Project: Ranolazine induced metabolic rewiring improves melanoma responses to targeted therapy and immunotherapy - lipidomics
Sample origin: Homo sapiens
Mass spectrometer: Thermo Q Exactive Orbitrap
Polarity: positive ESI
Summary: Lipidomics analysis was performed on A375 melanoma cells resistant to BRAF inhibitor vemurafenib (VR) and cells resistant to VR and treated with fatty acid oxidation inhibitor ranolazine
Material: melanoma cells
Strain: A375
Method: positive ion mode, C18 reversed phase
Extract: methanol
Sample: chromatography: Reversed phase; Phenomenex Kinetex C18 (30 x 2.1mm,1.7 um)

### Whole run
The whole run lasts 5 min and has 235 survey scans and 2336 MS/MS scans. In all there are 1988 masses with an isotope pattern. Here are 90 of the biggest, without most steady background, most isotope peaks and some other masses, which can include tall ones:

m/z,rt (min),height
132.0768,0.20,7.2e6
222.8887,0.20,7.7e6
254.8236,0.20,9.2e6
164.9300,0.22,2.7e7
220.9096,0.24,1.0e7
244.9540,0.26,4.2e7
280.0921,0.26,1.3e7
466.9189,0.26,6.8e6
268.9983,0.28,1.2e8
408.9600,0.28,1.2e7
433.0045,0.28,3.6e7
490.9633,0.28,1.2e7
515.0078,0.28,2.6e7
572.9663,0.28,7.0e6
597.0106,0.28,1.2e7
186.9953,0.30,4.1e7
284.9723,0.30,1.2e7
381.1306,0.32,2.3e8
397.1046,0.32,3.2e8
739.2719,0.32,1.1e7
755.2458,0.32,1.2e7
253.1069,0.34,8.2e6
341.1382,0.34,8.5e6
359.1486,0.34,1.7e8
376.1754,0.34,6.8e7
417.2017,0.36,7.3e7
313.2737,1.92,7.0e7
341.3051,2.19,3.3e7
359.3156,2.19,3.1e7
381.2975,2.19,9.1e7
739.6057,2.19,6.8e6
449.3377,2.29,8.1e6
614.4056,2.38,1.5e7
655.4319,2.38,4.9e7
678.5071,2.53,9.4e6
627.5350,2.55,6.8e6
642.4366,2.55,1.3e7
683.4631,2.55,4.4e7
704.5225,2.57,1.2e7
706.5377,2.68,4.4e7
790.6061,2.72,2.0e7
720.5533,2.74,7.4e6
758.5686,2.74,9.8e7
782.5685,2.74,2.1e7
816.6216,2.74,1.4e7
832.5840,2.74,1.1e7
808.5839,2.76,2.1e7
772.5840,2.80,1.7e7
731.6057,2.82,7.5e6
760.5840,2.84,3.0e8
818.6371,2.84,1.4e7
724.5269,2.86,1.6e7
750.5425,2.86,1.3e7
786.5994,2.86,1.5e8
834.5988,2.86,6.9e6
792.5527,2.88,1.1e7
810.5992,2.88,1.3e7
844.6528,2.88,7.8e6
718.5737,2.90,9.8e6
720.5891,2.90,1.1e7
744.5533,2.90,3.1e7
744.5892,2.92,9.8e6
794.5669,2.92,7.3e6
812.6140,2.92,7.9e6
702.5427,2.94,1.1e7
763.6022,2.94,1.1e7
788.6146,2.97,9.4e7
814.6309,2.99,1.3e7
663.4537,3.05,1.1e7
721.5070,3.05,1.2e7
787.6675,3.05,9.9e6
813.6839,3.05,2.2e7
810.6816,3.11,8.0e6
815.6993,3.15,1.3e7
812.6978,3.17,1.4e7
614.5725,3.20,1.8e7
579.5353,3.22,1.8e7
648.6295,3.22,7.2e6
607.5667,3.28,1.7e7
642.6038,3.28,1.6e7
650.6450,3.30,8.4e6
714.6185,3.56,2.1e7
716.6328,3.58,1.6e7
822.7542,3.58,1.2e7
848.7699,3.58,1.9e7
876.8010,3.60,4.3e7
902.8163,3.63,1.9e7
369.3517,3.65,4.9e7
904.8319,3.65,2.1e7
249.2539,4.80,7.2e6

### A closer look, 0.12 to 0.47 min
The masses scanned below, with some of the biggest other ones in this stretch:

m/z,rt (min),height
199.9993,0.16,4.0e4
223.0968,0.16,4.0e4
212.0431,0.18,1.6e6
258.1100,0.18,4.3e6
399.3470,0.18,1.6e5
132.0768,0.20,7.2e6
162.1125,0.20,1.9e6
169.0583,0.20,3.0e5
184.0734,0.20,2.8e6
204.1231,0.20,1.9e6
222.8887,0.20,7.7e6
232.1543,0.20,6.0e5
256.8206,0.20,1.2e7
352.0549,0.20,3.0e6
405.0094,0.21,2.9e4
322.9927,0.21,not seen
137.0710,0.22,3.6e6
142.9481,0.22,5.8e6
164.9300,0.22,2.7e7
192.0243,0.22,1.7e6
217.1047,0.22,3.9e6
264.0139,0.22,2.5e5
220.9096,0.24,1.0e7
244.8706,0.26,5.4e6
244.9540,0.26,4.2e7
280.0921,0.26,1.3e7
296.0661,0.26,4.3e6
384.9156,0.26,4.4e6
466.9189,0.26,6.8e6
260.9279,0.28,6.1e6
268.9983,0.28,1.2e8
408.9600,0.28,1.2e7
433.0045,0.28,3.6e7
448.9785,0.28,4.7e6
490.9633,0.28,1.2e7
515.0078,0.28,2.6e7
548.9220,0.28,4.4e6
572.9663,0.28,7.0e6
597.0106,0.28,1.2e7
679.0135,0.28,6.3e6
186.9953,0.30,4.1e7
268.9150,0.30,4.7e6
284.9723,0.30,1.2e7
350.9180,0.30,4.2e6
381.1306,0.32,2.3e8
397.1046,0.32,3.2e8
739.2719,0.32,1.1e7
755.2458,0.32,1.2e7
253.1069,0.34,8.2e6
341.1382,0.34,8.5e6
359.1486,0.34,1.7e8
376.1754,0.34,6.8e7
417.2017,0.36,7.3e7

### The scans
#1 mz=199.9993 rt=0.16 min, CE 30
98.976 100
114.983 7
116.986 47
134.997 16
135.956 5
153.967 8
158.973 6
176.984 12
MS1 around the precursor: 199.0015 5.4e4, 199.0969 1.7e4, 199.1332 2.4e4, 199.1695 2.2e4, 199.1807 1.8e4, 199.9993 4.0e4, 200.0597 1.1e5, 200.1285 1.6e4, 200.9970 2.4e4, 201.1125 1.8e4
Likely inorganic or metal-containing ion. A better scan would help confirm this. Confidence 0.78. The spectrum may be mixed.

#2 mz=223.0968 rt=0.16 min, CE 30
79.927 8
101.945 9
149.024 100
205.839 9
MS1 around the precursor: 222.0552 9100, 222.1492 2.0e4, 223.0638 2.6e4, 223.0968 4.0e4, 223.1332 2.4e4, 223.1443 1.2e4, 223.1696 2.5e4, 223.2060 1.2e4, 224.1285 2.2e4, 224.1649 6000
Tentatively Diethyl phthalate, CCOC(=O)c1ccccc1C(=O)OCC or a related isomer (C12H14O4, [M+H]+). Confidence 0.52. The spectrum may be mixed.
Ranked candidates for C12H14O4 [M+H]+: Diethyl phthalate, CCOC(=O)c1ccccc1C(=O)OCC: 48% | Monobutyl phthalate, CCCCOC(=O)c1ccccc1C(=O)O: 28% | none of these: 24%
Peak assignments: 149.024: C8H5O3+

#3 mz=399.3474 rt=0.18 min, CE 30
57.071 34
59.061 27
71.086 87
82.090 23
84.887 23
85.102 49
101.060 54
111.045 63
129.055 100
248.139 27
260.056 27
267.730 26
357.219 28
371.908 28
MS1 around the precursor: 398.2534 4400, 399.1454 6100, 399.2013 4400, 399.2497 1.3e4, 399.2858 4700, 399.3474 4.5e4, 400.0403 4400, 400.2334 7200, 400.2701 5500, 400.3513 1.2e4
C24H47O4+; most likely C24H46O4 as [M+H]+. No structure assigned. Confidence 0.94. Likely class: Fatty Acyls.
Ranked candidates for C24H46O4 [M+H]+: bis(7-methyloctyl) hexanedioate, CC(C)CCCCCCOC(=O)CCCCC(=O)OCCCCCCC(C)C: 16% | dinonyl hexanedioate, CCCCCCCCCOC(=O)CCCCC(=O)OCCCCCCCCC: 3% | none of these: 81%
Peak assignments: 57.071: C4H9+ | 71.086: C5H11+ | 85.102: C6H13+ | 101.060: C5H9O2+ | 111.045: C6H7O2+ | 129.055: C6H9O3+

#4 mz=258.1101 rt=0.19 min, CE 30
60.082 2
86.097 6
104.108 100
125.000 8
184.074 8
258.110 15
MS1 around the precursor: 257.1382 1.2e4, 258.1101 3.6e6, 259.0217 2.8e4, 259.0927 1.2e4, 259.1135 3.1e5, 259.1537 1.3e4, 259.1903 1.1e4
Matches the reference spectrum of Glycero-3-phosphocholine. Formula C8H21NO6P, ion [M]+, structure C[N+](C)(C)CCOP(=O)(O)OCC(O)CO. Belongs to Lipids and lipid-like molecules / Glycerophospholipids.
Peak assignments: 60.082: C3H10N+ | 86.097: C5H12N+ | 104.108: C5H14NO+ | 125.000: C2H6O4P+ | 184.074: C5H15NO4P+ | 258.110: C8H21NO6P+ precursor

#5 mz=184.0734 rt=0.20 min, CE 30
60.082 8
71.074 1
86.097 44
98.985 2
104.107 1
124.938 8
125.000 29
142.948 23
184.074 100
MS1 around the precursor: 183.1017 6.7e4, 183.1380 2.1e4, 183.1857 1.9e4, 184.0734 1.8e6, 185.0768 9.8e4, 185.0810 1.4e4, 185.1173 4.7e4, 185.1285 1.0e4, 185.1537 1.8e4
Putatively Phosphocholine (C5H15NO4P, [M]+): OP(=O)(O)OCC[N+](C)(C)C. Class: Organonitrogen compounds.
Peak assignments: 60.082: C3H10N+ protonated trimethylamine | 86.097: C5H12N+ | 98.985: H4O4P+ | 104.107: C5H14NO+ choline | 125.000: C2H6O4P+ | 184.074: C5H15NO4P+ precursor

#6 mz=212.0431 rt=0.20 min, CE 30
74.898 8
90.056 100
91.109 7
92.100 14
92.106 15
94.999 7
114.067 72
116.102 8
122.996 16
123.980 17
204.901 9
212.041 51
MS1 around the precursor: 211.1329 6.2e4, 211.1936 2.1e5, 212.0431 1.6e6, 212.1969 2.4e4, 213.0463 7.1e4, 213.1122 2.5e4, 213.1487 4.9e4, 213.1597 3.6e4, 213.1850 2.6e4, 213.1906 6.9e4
Mass differences fit H3PO4 to 114.067. Ranked ion formulas (unconfirmed): C4H11N3O5P+ 0.79. Top candidate: [M+H]+ of C4H10N3O5P. Assuming C4H11N3O5P+: assigned ions: 123.980 CH3NO4P+, 114.067 C4H8N3O+, 90.056 C3H8NO2+. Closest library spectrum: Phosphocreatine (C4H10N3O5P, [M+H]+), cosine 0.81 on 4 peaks; too weak to name it.

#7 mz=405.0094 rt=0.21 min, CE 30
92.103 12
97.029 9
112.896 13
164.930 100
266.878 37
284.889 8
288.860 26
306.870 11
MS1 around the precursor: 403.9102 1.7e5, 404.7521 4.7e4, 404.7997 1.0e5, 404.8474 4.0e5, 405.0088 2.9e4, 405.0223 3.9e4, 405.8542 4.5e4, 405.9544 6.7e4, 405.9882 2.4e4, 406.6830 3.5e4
Best ion formula, uncertain: C9H15N2O12P2+. Much of the strong signal is not assigned to this ion. The spectrum may be mixed.

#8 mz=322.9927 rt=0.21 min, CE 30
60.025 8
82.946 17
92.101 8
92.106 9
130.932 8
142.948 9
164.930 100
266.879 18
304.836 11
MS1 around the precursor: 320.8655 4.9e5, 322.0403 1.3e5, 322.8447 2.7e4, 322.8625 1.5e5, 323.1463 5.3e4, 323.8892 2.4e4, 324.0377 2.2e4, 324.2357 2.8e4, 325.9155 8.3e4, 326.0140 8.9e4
Likely inorganic or metal-containing ion. Confidence 0.80.

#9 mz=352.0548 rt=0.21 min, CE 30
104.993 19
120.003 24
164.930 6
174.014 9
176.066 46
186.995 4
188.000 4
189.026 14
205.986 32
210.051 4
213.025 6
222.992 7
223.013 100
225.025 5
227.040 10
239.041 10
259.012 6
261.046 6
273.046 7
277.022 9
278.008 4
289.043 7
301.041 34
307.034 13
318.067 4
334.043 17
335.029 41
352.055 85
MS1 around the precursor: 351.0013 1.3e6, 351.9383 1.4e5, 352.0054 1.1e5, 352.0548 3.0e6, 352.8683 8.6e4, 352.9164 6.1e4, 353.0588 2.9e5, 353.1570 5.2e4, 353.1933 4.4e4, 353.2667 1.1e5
Mass differences fit NH3 to 335.029, CH3NO to 307.034, C5H7NO3 to 223.013. No confident formula. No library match.

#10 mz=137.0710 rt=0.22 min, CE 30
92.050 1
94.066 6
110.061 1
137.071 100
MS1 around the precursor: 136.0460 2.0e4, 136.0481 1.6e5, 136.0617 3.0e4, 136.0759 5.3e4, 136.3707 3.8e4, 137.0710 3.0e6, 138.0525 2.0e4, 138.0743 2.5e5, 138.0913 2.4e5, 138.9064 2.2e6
Ion formula C7H9N2O+; adduct and structure open. Confidence 1.00. Likely class: Pyridines and derivatives.
Peak assignments: 92.050: C6H6N+ | 94.066: C6H8N+ | 110.061: C6H8NO+ | 137.071: C7H9N2O+ precursor

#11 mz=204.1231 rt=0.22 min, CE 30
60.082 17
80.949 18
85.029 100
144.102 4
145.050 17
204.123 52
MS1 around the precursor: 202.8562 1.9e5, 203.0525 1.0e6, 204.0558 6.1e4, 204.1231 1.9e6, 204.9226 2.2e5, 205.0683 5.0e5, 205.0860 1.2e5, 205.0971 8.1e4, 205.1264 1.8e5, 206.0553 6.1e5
Ion formula C9H18NO4+; adduct and structure open. Confidence 1.00. Likely class: Carboxylic acids and derivatives.
Peak assignments: 60.082: C3H10N+ | 85.029: C4H5O2+ | 145.050: C6H9O4+ | 204.123: C9H18NO4+ precursor

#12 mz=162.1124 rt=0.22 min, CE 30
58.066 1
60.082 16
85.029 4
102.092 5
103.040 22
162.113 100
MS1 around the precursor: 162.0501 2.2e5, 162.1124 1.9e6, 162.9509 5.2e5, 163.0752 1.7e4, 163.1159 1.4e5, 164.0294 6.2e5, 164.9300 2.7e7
Ion formula C7H16NO3+; adduct and structure open. Confidence 1.00.
Peak assignments: 60.082: C3H10N+ | 85.029: C4H5O2+ | 102.092: C5H12NO+ | 103.040: C4H7O3+ | 162.113: C7H16NO3+ precursor

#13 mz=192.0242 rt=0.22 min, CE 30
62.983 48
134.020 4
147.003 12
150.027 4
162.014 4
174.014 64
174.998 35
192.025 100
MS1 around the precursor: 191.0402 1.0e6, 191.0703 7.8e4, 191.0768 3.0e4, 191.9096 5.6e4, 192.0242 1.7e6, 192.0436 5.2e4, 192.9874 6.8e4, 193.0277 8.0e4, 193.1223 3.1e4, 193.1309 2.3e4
Mass differences fit NH3 to 174.998, H2O to 174.014, CH3NO to 147.003, C5H7NO3 to 62.983. No confident formula. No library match.

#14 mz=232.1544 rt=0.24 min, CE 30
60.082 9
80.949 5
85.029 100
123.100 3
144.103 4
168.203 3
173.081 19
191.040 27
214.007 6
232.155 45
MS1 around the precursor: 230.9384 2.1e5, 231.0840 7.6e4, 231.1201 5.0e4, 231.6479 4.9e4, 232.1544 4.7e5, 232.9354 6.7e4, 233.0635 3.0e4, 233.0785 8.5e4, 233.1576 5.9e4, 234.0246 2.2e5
acylcarnitine; CAR 4:0; C11H21NO4; [M+H]+. Branching and the place of the chain on the backbone are not determined.
Peak assignments: 60.082: C3H10N+ | 85.029: C4H5O2+ | 173.081: C8H13O4+ | 232.155: C11H22NO4+ precursor

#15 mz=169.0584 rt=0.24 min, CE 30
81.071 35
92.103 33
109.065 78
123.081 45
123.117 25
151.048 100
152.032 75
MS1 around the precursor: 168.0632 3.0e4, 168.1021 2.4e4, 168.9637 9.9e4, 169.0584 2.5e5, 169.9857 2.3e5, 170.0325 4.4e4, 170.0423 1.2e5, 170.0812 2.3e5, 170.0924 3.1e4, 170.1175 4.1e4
Best ion formula, uncertain: C5H10N2NaO3+. This spectrum alone may not be enough to confirm it.

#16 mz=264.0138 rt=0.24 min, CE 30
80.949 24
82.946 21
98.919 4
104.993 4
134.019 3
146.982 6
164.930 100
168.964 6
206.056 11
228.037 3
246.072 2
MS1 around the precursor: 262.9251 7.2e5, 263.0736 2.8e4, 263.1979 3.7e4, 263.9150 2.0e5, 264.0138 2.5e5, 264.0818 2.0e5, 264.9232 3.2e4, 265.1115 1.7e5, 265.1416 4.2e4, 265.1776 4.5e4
Likely inorganic or metal-containing ion. Confidence 0.65. The spectrum may be mixed.

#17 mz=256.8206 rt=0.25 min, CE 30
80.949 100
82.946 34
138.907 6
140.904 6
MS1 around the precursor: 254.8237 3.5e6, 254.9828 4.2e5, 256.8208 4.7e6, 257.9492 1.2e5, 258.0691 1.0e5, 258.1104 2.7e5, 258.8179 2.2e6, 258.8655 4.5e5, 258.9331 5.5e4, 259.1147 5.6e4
Likely inorganic or metal-containing ion. Confidence 0.80.

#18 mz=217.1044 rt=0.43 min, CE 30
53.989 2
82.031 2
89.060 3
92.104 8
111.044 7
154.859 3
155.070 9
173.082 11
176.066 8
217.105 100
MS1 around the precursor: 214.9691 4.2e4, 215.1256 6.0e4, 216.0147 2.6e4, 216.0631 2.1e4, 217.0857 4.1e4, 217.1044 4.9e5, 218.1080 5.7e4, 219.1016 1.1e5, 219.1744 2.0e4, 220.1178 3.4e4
Fragments with one fitting formula: 89.060 C4H9O2+. Possible markers: 89.060 (polyethylene glycol unit). No confident formula. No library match.

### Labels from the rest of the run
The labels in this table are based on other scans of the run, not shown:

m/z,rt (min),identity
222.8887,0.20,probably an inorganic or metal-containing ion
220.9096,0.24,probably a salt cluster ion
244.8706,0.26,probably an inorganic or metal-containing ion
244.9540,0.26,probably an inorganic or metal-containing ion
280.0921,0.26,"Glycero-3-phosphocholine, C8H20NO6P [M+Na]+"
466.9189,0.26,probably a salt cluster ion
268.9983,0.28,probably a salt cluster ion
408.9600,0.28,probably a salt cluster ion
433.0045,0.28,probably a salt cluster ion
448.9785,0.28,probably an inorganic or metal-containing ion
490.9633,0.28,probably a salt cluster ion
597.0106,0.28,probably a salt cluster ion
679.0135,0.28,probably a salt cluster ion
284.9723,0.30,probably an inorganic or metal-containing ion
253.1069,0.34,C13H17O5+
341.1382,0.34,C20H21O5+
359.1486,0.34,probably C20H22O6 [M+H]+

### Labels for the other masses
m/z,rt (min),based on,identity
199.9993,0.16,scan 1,probably an inorganic or metal-containing ion
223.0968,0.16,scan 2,"tentatively Diethyl phthalate or an isomer, C12H14O4 [M+H]+ (the spectrum may be mixed), usually a lab contaminant"
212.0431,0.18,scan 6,not assigned
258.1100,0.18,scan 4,"putatively Glycero-3-phosphocholine, C8H21NO6P [M]+"
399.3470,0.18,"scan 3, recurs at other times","probably C24H46O4 [M+H]+ (perhaps background, or a peak's tail)"
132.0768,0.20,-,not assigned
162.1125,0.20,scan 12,C7H16NO3+
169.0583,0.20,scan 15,tentatively C5H10N2NaO3+
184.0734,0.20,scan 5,"putatively Phosphocholine, C5H15NO4P [M]+"
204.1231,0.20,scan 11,C9H18NO4+
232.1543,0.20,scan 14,"CAR 4:0, C11H21NO4 [M+H]+"
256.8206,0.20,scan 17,probably an inorganic or metal-containing ion
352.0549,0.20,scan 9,not assigned
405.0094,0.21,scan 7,tentatively C9H15N2O12P2+ (the spectrum may be mixed)
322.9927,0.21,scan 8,"probably an inorganic or metal-containing ion (not in the survey scan, so doubtful)"
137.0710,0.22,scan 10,C7H9N2O+
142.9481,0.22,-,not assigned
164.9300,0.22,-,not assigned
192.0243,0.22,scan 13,not assigned
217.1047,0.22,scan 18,not assigned
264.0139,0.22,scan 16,probably an inorganic or metal-containing ion
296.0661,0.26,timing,probably [M+K]+ of the molecule that gives 280.0921 (Glycero-3-phosphocholine)
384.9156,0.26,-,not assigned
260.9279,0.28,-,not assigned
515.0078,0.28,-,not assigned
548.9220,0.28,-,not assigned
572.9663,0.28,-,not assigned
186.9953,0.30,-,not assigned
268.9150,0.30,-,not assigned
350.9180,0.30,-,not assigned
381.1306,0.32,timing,probably [M+Na]+ of the molecule that gives 359.1486 (C20H22O6)
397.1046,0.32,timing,probably [M+K]+ of the molecule that gives 359.1486 (C20H22O6)
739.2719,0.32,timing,probably [2M+Na]+ of the molecule that gives 359.1486 (C20H22O6)
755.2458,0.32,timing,probably [2M+K]+ of the molecule that gives 359.1486 (C20H22O6)
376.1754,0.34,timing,probably [M+NH4]+ of the molecule that gives 359.1486 (C20H22O6)
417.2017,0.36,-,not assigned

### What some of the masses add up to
- At 0.26 min, 2 masses probably come from one molecule, Glycero-3-phosphocholine (C8H20NO6P): 280.0921 [M+Na]+ and 296.0661 [M+K]+.
- At 0.34 min, 6 masses probably come from one molecule, C20H22O6: 359.1486 [M+H]+, 381.1306 [M+Na]+, 376.1754 [M+NH4]+, 397.1046 [M+K]+, 739.2719 [2M+Na]+ and 755.2458 [2M+K]+.